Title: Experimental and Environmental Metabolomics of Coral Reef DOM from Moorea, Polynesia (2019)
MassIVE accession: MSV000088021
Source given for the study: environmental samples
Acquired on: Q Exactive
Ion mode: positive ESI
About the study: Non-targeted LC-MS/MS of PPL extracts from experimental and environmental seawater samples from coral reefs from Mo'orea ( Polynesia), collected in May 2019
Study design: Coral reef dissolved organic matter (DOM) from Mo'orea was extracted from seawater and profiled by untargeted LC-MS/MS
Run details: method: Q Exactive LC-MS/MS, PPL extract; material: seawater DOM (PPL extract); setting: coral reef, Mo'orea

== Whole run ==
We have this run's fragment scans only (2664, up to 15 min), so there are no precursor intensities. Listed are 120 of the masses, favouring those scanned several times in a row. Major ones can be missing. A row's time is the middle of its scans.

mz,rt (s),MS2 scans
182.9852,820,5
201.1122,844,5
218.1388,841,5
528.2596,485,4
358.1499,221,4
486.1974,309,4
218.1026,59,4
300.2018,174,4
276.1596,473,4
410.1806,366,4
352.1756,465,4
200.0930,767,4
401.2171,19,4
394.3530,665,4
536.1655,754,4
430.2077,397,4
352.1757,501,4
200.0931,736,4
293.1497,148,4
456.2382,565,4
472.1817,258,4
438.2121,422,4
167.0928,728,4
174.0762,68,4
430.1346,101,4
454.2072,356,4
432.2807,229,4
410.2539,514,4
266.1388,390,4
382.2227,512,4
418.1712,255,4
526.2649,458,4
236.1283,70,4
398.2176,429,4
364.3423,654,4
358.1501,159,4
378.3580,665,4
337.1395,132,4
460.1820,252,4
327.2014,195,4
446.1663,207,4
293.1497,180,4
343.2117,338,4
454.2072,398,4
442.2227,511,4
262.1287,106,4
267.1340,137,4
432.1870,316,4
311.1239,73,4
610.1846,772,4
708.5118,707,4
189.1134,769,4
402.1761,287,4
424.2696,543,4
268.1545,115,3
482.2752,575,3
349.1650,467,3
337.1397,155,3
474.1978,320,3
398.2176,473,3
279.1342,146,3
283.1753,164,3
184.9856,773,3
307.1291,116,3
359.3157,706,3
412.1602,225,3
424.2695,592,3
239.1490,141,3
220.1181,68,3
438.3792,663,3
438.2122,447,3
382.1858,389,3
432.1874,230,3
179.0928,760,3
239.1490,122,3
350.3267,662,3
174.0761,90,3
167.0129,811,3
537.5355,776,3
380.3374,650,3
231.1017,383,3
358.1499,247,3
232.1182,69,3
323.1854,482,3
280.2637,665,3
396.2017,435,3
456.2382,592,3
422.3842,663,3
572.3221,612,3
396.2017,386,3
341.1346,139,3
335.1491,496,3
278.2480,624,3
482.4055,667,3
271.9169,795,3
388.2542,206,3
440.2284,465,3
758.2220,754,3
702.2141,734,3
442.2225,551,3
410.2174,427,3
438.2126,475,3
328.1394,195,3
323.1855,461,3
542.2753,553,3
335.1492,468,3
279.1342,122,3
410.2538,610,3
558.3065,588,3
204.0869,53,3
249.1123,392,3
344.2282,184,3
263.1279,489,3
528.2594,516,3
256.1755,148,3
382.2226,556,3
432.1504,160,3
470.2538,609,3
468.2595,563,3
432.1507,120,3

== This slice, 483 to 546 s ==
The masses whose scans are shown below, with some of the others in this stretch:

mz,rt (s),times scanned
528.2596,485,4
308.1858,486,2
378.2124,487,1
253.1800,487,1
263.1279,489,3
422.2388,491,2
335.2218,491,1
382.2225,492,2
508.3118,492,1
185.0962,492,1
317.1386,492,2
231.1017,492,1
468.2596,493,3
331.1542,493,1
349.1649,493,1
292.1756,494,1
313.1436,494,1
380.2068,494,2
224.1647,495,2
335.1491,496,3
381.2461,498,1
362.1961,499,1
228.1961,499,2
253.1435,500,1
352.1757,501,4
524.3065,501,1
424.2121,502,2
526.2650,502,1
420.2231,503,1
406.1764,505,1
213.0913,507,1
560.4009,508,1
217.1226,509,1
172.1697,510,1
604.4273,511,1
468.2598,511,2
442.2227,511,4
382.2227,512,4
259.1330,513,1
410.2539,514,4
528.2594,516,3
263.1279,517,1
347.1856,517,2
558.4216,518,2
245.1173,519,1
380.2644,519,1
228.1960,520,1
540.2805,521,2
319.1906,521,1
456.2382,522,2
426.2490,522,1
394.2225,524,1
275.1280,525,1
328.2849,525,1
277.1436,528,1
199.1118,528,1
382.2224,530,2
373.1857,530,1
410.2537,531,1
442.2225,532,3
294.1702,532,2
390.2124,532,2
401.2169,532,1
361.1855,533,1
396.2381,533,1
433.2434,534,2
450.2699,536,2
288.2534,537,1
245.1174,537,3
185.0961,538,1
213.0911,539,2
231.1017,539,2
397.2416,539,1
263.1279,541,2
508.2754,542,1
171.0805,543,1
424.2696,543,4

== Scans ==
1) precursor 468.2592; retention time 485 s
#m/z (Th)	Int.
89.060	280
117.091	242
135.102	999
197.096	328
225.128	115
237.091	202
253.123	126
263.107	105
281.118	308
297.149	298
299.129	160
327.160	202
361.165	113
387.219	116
Ion C24H38NO8+, likely [M+NH4]+ of C24H34O8; structure open. A better scan would help confirm this.
Fragment ions:
89.060 = C4H9O2+
117.091 = C6H13O2+
135.102 = C6H15O3+
197.096 = C14H13O+
225.128 = C16H17O+
237.091 = C16H13O2+
253.123 = C17H17O2+

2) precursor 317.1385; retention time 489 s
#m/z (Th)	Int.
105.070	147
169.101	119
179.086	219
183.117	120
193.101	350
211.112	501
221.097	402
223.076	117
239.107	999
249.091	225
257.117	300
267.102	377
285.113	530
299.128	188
The ion is C18H21O5+.
Fragment ions:
105.070 = C8H9+
169.101 = C13H13+
179.086 = C14H11+
183.117 = C14H15+
193.101 = C15H13+
211.112 = C15H15O+
221.097 = C16H13O+
223.076 = C15H11O2+
239.107 = C16H15O2+ (C2H6O3 lost)
249.091 = C17H13O2+
257.117 = C16H17O3+ (C2H4O2 lost)
267.102 = C17H15O3+
285.113 = C17H17O4+ (CH4O lost)
299.128 = C18H19O4+ (H2O lost)

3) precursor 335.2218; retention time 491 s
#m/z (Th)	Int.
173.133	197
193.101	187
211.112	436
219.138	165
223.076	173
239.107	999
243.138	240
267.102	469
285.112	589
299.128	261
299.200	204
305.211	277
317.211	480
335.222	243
The ion is C20H31O4+. Much of the strong signal is not assigned to this ion.

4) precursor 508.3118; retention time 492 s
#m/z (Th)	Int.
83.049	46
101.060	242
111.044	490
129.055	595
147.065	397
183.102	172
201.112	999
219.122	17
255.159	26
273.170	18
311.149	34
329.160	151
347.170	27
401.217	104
Likely O=C(CCCCC(=O)OCCCCOC(=O)CCCCC(=O)OCCCCO)OCCCCO (C24H42O10, [M+NH4]+).
Ranked candidates for C24H42O10 [M+NH4]+:
O=C(CCCCC(=O)OCCCCOC(=O)CCCCC(=O)OCCCCO)OCCCCO: 78%
not listed: 22%
Fragment ions:
83.049 = C5H7O+
101.060 = C5H9O2+
111.044 = C6H7O2+
129.055 = C6H9O3+
147.065 = C6H11O4+
183.102 = C10H15O3+
201.112 = C10H17O4+ from *C(=O)CCCCC(=O)OCCCCO

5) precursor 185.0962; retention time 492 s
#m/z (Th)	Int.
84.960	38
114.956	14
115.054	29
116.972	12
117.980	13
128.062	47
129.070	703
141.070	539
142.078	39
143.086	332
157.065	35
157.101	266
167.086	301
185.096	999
The ion is C13H13O+.
Fragment ions:
115.054 = C9H7+ (C4H6O lost)
129.070 = C10H9+ (C3H4O lost)
141.070 = C11H9+ (C2H4O lost)
143.086 = C11H11+ (C2H2O lost)
157.065 = C11H9O+ (C2H4 lost)
157.101 = C12H13+ (CO lost)
167.086 = C13H11+ (H2O lost)
185.096 = precursor

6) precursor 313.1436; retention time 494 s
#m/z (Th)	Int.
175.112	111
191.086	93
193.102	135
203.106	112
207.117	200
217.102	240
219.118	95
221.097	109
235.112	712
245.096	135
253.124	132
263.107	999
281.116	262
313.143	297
The ion is C19H21O4+.
Fragment ions:
175.112 = C12H15O+
191.086 = C15H11+
193.102 = C15H13+
203.106 = C13H15O2+
207.117 = C16H15+
217.102 = C17H13+
219.118 = C17H15+ (C2H6O4 lost)
221.097 = C16H13O+ (C3H8O3 lost)
235.112 = C17H15O+ (C2H6O3 lost)
245.096 = C18H13O+
263.107 = C18H15O2+
313.143 = precursor

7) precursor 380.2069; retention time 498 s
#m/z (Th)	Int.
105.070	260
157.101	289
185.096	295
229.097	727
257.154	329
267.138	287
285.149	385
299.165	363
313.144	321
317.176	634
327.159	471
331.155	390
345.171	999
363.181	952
Ion C20H30NO6+, likely [M+NH4]+ of C20H26O6; structure open.
Fragment ions:
105.070 = C8H9+
157.101 = C12H13+
185.096 = C13H13O+
257.154 = C17H21O2+
267.138 = C18H19O2+
285.149 = C18H21O3+
299.165 = C19H23O3+
313.144 = C19H21O4+
317.176 = C19H25O4+ (CH5NO2 lost)
327.159 = C20H23O4+ (2 H2O + NH3 lost)
331.155 = C19H23O5+
363.181 = C20H27O6+ (NH3 lost)

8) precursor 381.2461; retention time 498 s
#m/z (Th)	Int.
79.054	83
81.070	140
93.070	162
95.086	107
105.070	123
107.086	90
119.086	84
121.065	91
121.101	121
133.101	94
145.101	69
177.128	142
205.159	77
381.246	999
Formula candidates: C22H37O3S+ 0.56. Assuming C22H37O3S+: peaks explained: 205.159 C14H21O+, 177.128 C12H17O+, 145.101 C11H13+, 133.101 C10H13+, 121.101 C9H13+, 121.065 C8H9O+, 119.086 C9H11+, 107.086 C8H11+, 105.070 C8H9+, 95.086 C7H11+, 93.070 C7H9+, 81.070 C6H9+, 79.054 C6H7+.

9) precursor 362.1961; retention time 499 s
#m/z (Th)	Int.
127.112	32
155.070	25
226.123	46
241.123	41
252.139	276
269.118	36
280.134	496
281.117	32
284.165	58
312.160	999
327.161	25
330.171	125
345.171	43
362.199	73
Ion C20H28NO5+, likely [M+H]+ of C20H27NO5; structure open.
Fragment ions:
226.123 = C15H16NO+
241.123 = C16H17O2+
252.139 = C17H18NO+
280.134 = C18H18NO2+
284.165 = C18H22NO2+ (C2H6O3 lost)
312.160 = C19H22NO3+
330.171 = C19H24NO4+ (CH4O lost)
345.171 = C20H25O5+ (NH3 lost)
362.199 = precursor

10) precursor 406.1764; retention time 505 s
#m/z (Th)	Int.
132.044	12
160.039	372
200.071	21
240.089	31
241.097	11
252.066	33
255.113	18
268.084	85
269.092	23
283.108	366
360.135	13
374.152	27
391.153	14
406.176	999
Ion C23H24N3O4+, likely [M+H]+ of C23H23N3O4; structure open.
Fragment ions:
160.039 = C9H6NO2+
200.071 = C12H10NO2+
252.066 = C15H10NO3+
255.113 = C15H15N2O2+
268.084 = C15H12N2O3+•
269.092 = C15H13N2O3+
283.108 = C16H15N2O3+
406.176 = precursor

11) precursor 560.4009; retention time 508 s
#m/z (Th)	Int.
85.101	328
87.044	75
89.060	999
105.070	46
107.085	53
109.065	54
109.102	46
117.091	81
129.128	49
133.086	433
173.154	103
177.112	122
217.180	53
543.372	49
Ion C26H58NO11+, likely [M+NH4]+ of C26H54O11; structure open.
Ranked candidates for C26H54O11 [M+NH4]+:
CCCCCCOCCOCCOCCOCCOCCOCCOCCOCCOCCOCCO: 10%
not listed: 90%
Fragment ions:
85.101 = C6H13+
87.044 = C4H7O2+
89.060 = C4H9O2+
105.070 = C8H9+
107.085 = C8H11+
109.065 = C7H9O+
109.102 = C8H13+
117.091 = C6H13O2+
129.128 = C8H17O+
133.086 = C6H13O3+
173.154 = C10H21O2+
177.112 = C8H17O4+
217.180 = C12H25O3+

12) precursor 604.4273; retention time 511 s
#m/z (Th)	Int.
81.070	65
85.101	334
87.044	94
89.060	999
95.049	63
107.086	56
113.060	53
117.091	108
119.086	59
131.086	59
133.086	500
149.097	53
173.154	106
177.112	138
Ion C28H62NO12+, likely [M+NH4]+ of C28H58O12; structure open. Likely class: Organooxygen compounds.
Ranked candidates for C28H58O12 [M+NH4]+:
CCCCCCOCCOCCOCCOCCOCCOCCOCCOCCOCCOCCOCCO: 49%
CCC(C)CCOCCOCCOCCOCCOCCOCCOCCOCCOCCOCCOCCO (in silico): 4%
not listed: 47%
Fragment ions:
81.070 = C6H9+
85.101 = C6H13+
87.044 = C4H7O2+
89.060 = C4H9O2+
95.049 = C6H7O+
107.086 = C8H11+
113.060 = C6H9O2+
117.091 = C6H13O2+
119.086 = C9H11+
131.086 = C10H11+
133.086 = C6H13O3+
149.097 = C10H13O+
173.154 = C10H21O2+
177.112 = C8H17O4+

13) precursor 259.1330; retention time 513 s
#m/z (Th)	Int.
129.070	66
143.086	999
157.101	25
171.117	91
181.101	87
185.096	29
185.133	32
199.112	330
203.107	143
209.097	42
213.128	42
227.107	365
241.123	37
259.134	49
The ion is C16H19O3+.
Fragment ions:
129.070 = C10H9+
143.086 = C11H11+
171.117 = C13H15+ (C3H4O3 lost)
181.101 = C14H13+ (C2H6O3 lost)
199.112 = C14H15O+ (C2H4O2 lost)
203.107 = C13H15O2+ (C3H4O lost)
209.097 = C15H13O+
213.128 = C15H17O+ (CH2O2 lost)
227.107 = C15H15O2+ (CH4O lost)
259.134 = precursor

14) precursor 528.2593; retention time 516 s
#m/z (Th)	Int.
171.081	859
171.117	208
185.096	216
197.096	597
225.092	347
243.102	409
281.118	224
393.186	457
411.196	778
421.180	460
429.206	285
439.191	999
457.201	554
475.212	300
Ion C29H38NO8+, likely [M+NH4]+ of C29H34O8; structure open.
Fragment ions:
171.081 = C12H11O+
171.117 = C13H15+
185.096 = C13H13O+
197.096 = C14H13O+
225.092 = C15H13O2+
243.102 = C15H15O3+
281.118 = C18H17O3+
393.186 = C28H25O2+
411.196 = C28H27O3+
429.206 = C28H29O4+
439.191 = C29H27O4+
457.201 = C29H29O5+
475.212 = C29H31O6+ (2 H2O + NH3 lost)

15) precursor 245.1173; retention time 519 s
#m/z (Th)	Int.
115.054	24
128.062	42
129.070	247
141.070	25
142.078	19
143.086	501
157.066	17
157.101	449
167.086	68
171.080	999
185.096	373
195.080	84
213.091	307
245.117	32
The ion is C15H17O3+.
Fragment ions:
129.070 = C10H9+
143.086 = C11H11+
157.101 = C12H13+ (C3H4O3 lost)
167.086 = C13H11+ (C2H6O3 lost)
171.080 = C12H11O+ (C3H6O2 lost)
185.096 = C13H13O+ (C2H4O2 lost)
195.080 = C14H11O+
213.091 = C14H13O2+ (CH4O lost)
245.117 = precursor

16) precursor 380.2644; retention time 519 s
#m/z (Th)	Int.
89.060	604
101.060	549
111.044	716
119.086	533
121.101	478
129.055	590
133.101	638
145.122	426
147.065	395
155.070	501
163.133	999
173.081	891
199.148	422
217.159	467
Ion C18H38NO7+, likely [M+NH4]+ of C18H34O7; structure open. A better scan would help confirm this.
Fragment ions:
89.060 = C4H9O2+
101.060 = C5H9O2+
111.044 = C6H7O2+
119.086 = C9H11+
121.101 = C9H13+
129.055 = C6H9O3+
133.101 = C10H13+
145.122 = C8H17O2+
147.065 = C6H11O4+
155.070 = C8H11O3+
163.133 = C8H19O3+
173.081 = C8H13O4+
199.148 = C15H19+
217.159 = C15H21O+

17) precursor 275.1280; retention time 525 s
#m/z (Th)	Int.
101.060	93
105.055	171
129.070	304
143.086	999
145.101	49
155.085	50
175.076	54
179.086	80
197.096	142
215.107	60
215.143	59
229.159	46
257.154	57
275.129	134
The ion is C16H19O4+.
Fragment ions:
101.060 = C5H9O2+
105.055 = C4H9O3+
129.070 = C10H9+
143.086 = C11H11+
145.101 = C11H13+
155.085 = C12H11+
175.076 = C11H11O2+
179.086 = C14H11+
197.096 = C14H13O+ (C2H6O3 lost)
215.107 = C14H15O2+ (C2H4O2 lost)
275.129 = precursor

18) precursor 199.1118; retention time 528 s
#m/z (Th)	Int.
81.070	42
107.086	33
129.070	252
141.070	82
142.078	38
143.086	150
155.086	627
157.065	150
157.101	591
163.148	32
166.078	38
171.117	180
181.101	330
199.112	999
The ion is C14H15O+.
Fragment ions:
81.070 = C6H9+
107.086 = C8H11+ (C6H4O lost)
129.070 = C10H9+ (C4H6O lost)
141.070 = C11H9+ (C3H6O lost)
143.086 = C11H11+ (C3H4O lost)
155.086 = C12H11+ (C2H4O lost)
157.065 = C11H9O+ (C3H6 lost)
157.101 = C12H13+ (C2H2O lost)
171.117 = C13H15+ (CO lost)
181.101 = C14H13+ (H2O lost)
199.112 = precursor

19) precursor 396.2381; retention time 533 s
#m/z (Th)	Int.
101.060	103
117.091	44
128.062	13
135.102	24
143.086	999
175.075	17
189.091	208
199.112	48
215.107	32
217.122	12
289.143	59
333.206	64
The ion is C21H34NO6+.
Fragment ions:
101.060 = C5H9O2+
117.091 = C6H13O2+
143.086 = C11H11+
189.091 = C12H13O2+
199.112 = C14H15O+
333.206 = C20H29O4+ (CH5NO2 lost)

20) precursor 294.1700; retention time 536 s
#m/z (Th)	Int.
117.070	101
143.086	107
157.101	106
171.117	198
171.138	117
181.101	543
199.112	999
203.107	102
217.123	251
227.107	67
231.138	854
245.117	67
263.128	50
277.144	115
The ion is C16H24NO4+. Likely class: Prenol lipids.
Fragment ions:
117.070 = C9H9+
143.086 = C11H11+
157.101 = C12H13+
171.117 = C13H15+
171.138 = C10H19O2+
181.101 = C14H13+
199.112 = C14H15O+
203.107 = C13H15O2+ (C3H9NO2 lost)
217.123 = C14H17O2+ (C2H7NO2 lost)
227.107 = C15H15O2+
231.138 = C15H19O2+ (CH5NO2 lost)
245.117 = C15H17O3+
263.128 = C15H19O4+ (CH5N lost)
277.144 = C16H21O4+ (NH3 lost)

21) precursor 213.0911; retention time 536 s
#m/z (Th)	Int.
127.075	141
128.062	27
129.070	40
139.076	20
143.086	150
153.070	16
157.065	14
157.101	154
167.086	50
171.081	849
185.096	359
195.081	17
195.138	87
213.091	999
The ion is C14H13O2+.
Fragment ions:
129.070 = C10H9+ (C4H4O2 lost)
143.086 = C11H11+ (C3H2O2 lost)
157.101 = C12H13+ (C2O2 lost)
167.086 = C13H11+ (CH2O2 lost)
171.081 = C12H11O+ (C2H2O lost)
185.096 = C13H13O+ (CO lost)
213.091 = precursor

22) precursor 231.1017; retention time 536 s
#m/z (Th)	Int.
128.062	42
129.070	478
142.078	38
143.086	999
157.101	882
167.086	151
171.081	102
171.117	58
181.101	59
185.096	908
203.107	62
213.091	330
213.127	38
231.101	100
The ion is C14H15O3+.
Fragment ions:
129.070 = C10H9+
143.086 = C11H11+ (C3H4O3 lost)
157.101 = C12H13+ (C2H2O3 lost)
167.086 = C13H11+ (CH2O2 + H2O lost)
171.081 = C12H11O+ (C2H4O2 lost)
185.096 = C13H13O+ (CH2O2 lost)
203.107 = C13H15O2+ (CO lost)
213.091 = C14H13O2+ (H2O lost)
231.101 = precursor

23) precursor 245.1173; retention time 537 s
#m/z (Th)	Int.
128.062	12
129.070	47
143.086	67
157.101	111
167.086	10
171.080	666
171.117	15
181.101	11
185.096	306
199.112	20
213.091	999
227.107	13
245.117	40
The ion is C15H17O3+.
Fragment ions:
129.070 = C10H9+
143.086 = C11H11+
157.101 = C12H13+ (C3H4O3 lost)
171.080 = C12H11O+ (C3H6O2 lost)
185.096 = C13H13O+ (C2H4O2 lost)
213.091 = C14H13O2+ (CH4O lost)
245.117 = precursor

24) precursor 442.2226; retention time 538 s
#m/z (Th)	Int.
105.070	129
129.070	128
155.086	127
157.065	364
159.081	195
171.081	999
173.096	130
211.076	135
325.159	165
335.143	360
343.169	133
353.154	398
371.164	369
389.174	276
Ion C25H32NO6+, likely [M+NH4]+ of C25H28O6; structure open.
Fragment ions:
105.070 = C8H9+
129.070 = C10H9+
155.086 = C12H11+
157.065 = C11H9O+
159.081 = C11H11O+
171.081 = C12H11O+
173.096 = C12H13O+
211.076 = C14H11O2+
325.159 = C24H21O+
343.169 = C24H23O2+
353.154 = C25H21O2+
371.164 = C25H23O3+
389.174 = C25H25O4+ (2 H2O + NH3 lost)

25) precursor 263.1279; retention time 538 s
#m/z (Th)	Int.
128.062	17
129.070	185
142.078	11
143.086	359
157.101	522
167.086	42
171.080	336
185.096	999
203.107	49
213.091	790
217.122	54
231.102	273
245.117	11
The ion is C15H19O4+.
Fragment ions:
129.070 = C10H9+
143.086 = C11H11+
157.101 = C12H13+
167.086 = C13H11+
171.080 = C12H11O+ (C3H8O3 lost)
185.096 = C13H13O+ (C2H6O3 lost)
203.107 = C13H15O2+ (C2H4O2 lost)
213.091 = C14H13O2+
217.122 = C14H17O2+ (CH2O2 lost)
231.102 = C14H15O3+ (CH4O lost)

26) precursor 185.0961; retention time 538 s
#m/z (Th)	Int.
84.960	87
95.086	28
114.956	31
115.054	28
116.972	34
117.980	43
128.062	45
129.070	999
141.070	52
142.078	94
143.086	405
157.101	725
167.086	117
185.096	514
The ion is C13H13O+.
Fragment ions:
129.070 = C10H9+ (C3H4O lost)
141.070 = C11H9+ (C2H4O lost)
143.086 = C11H11+ (C2H2O lost)
157.101 = C12H13+ (CO lost)
167.086 = C13H11+ (H2O lost)
185.096 = precursor

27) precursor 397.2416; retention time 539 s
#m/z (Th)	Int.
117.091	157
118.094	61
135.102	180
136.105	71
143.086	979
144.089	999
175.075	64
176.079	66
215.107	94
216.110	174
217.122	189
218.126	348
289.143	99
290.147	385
The ion is C21H34NO6+. The selected precursor is its M+1 isotope peak.

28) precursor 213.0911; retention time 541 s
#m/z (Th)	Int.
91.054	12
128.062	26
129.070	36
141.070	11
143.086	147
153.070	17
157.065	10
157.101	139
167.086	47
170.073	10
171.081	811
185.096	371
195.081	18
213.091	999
The ion is C14H13O2+.
Fragment ions:
129.070 = C10H9+ (C4H4O2 lost)
143.086 = C11H11+ (C3H2O2 lost)
157.101 = C12H13+ (C2O2 lost)
167.086 = C13H11+ (CH2O2 lost)
171.081 = C12H11O+ (C2H2O lost)
185.096 = C13H13O+ (CO lost)
213.091 = precursor

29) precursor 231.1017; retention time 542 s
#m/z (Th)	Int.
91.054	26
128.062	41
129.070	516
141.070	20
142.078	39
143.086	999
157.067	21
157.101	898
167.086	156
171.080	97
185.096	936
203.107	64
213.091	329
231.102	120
The ion is C14H15O3+.
Fragment ions:
129.070 = C10H9+
143.086 = C11H11+ (C3H4O3 lost)
157.101 = C12H13+ (C2H2O3 lost)
167.086 = C13H11+ (CH2O2 + H2O lost)
171.080 = C12H11O+ (C2H4O2 lost)
185.096 = C13H13O+ (CH2O2 lost)
203.107 = C13H15O2+ (CO lost)
213.091 = C14H13O2+ (H2O lost)
231.102 = precursor

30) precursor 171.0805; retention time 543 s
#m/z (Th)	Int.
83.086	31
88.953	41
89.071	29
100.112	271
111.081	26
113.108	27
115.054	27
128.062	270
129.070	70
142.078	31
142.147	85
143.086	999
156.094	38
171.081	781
The ion is C12H11O+.
Fragment ions:
128.062 = C10H8+•
129.070 = C10H9+ (C2H2O lost)
143.086 = C11H11+ (CO lost)
171.081 = precursor

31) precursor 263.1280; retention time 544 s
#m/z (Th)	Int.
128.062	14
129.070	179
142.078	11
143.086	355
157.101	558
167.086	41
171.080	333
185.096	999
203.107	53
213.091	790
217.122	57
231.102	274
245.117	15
The ion is C15H19O4+.
Fragment ions:
129.070 = C10H9+
143.086 = C11H11+
157.101 = C12H13+
167.086 = C13H11+
171.080 = C12H11O+ (C3H8O3 lost)
185.096 = C13H13O+ (C2H6O3 lost)
203.107 = C13H15O2+ (C2H4O2 lost)
213.091 = C14H13O2+
217.122 = C14H17O2+ (CH2O2 lost)
231.102 = C14H15O3+ (CH4O lost)

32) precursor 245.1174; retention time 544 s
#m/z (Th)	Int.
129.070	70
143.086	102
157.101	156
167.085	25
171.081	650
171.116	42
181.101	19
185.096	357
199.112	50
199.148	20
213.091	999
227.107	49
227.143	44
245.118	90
The ion is C15H17O3+.
Fragment ions:
129.070 = C10H9+
143.086 = C11H11+
157.101 = C12H13+ (C3H4O3 lost)
171.081 = C12H11O+ (C3H6O2 lost)
171.116 = C13H15+ (C2H2O3 lost)
185.096 = C13H13O+ (C2H4O2 lost)
199.112 = C14H15O+ (CH2O2 lost)
213.091 = C14H13O2+ (CH4O lost)
227.107 = C15H15O2+ (H2O lost)
245.118 = precursor

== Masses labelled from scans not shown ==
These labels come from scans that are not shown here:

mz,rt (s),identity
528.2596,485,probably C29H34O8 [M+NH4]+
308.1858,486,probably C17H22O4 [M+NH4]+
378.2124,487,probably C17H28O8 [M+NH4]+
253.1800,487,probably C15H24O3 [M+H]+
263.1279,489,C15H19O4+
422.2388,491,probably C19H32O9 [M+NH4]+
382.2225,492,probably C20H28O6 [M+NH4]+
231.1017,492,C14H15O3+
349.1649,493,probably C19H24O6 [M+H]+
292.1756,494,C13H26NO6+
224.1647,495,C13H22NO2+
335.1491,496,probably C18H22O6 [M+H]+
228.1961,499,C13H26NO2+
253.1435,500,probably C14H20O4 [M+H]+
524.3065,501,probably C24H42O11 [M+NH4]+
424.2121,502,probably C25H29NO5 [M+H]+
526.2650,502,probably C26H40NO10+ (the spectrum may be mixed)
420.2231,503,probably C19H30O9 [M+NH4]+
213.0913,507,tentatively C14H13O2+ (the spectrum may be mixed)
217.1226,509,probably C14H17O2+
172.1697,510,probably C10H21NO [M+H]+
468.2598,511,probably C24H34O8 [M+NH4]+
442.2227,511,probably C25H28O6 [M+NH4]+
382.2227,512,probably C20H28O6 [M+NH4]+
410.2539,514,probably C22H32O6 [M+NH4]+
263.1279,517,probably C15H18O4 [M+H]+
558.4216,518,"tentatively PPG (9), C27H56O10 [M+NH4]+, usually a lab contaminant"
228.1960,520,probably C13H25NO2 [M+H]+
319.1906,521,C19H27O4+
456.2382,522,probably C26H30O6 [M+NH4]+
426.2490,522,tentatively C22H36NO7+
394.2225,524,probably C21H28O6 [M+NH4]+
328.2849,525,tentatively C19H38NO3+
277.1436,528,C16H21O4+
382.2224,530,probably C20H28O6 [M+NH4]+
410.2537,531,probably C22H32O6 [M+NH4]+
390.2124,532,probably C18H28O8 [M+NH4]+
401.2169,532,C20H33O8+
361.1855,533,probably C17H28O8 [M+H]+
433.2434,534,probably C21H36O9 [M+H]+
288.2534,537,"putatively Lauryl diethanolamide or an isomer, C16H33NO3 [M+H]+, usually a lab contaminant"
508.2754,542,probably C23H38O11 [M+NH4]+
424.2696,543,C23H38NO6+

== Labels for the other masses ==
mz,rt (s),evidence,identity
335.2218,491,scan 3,probably C20H31O4+ (the spectrum may be mixed)
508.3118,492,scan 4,"likely O=C(CCCCC(=O)OCCCCOC(=O)CCCCC(=O)OCCCCO)OCCCCO, C24H42O10 [M+NH4]+, usually a lab contaminant"
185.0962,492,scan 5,C13H13O+
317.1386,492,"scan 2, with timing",probably [M+H-H2O]+ of the molecule that gives 335.1491 (C18H22O6)
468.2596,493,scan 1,probably C24H34O8 [M+NH4]+
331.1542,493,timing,probably [M+H-H2O]+ of the molecule that gives 349.1649 (C19H24O6)
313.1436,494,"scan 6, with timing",probably [M+H-2H2O]+ of the molecule that gives 349.1649 (C19H24O6)
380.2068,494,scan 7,probably C20H26O6 [M+NH4]+
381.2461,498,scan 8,unlabelled
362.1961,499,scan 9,probably C20H27NO5 [M+H]+
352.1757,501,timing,probably [M+NH4]+ of the molecule that gives 335.1491 (C18H22O6)
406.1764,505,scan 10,probably C23H23N3O4 [M+H]+
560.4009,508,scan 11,probably C26H54O11 [M+NH4]+
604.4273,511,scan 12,probably C28H58O12 [M+NH4]+
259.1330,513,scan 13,C16H19O3+
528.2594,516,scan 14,probably C29H34O8 [M+NH4]+
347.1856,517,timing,probably [M+H-H2O]+ of the molecule that gives 382.2227 (C20H28O6)
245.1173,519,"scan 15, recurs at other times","C15H17O3+ (perhaps background, or a peak's tail)"
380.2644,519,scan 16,probably C18H34O7 [M+NH4]+
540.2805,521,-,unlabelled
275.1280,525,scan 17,C16H19O4+
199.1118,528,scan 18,C14H15O+
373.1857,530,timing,probably [M+H]+ of the molecule that gives 390.2124 (C18H28O8)
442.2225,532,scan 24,probably C25H28O6 [M+NH4]+
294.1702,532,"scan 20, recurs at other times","C16H24NO4+ (perhaps background, or a peak's tail)"
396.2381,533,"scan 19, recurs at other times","C21H34NO6+ (perhaps background, or a peak's tail)"
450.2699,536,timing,probably [M+NH4]+ of the molecule that gives 433.2434 (C21H36O9)
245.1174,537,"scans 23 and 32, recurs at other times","C15H17O3+ (perhaps background, or a peak's tail)"
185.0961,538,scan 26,C13H13O+
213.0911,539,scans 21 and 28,C14H13O2+
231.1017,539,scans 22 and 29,C14H15O3+
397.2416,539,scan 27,perhaps an isotope peak of C21H34NO6+
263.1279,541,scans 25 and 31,C15H19O4+
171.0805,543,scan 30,C12H11O+

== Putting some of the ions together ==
- At 493 s, 3 masses probably come from one molecule, C19H24O6: 349.1649 [M+H]+, 331.1542 [M+H-H2O]+ and 313.1436 [M+H-2H2O]+.
- At 496 s, 3 masses probably come from one molecule, C18H22O6: 335.1491 [M+H]+, 352.1757 [M+NH4]+ and 317.1386 [M+H-H2O]+.
- At 512 s, 2 masses probably come from one molecule, C20H28O6: 382.2227 [M+NH4]+ and 347.1856 [M+H-H2O]+.
- At 532 s, 2 masses probably come from one molecule, C18H28O8: 390.2124 [M+NH4]+ and 373.1857 [M+H]+.
- At 534 s, 2 masses probably come from one molecule, C21H36O9: 433.2434 [M+H]+ and 450.2699 [M+NH4]+.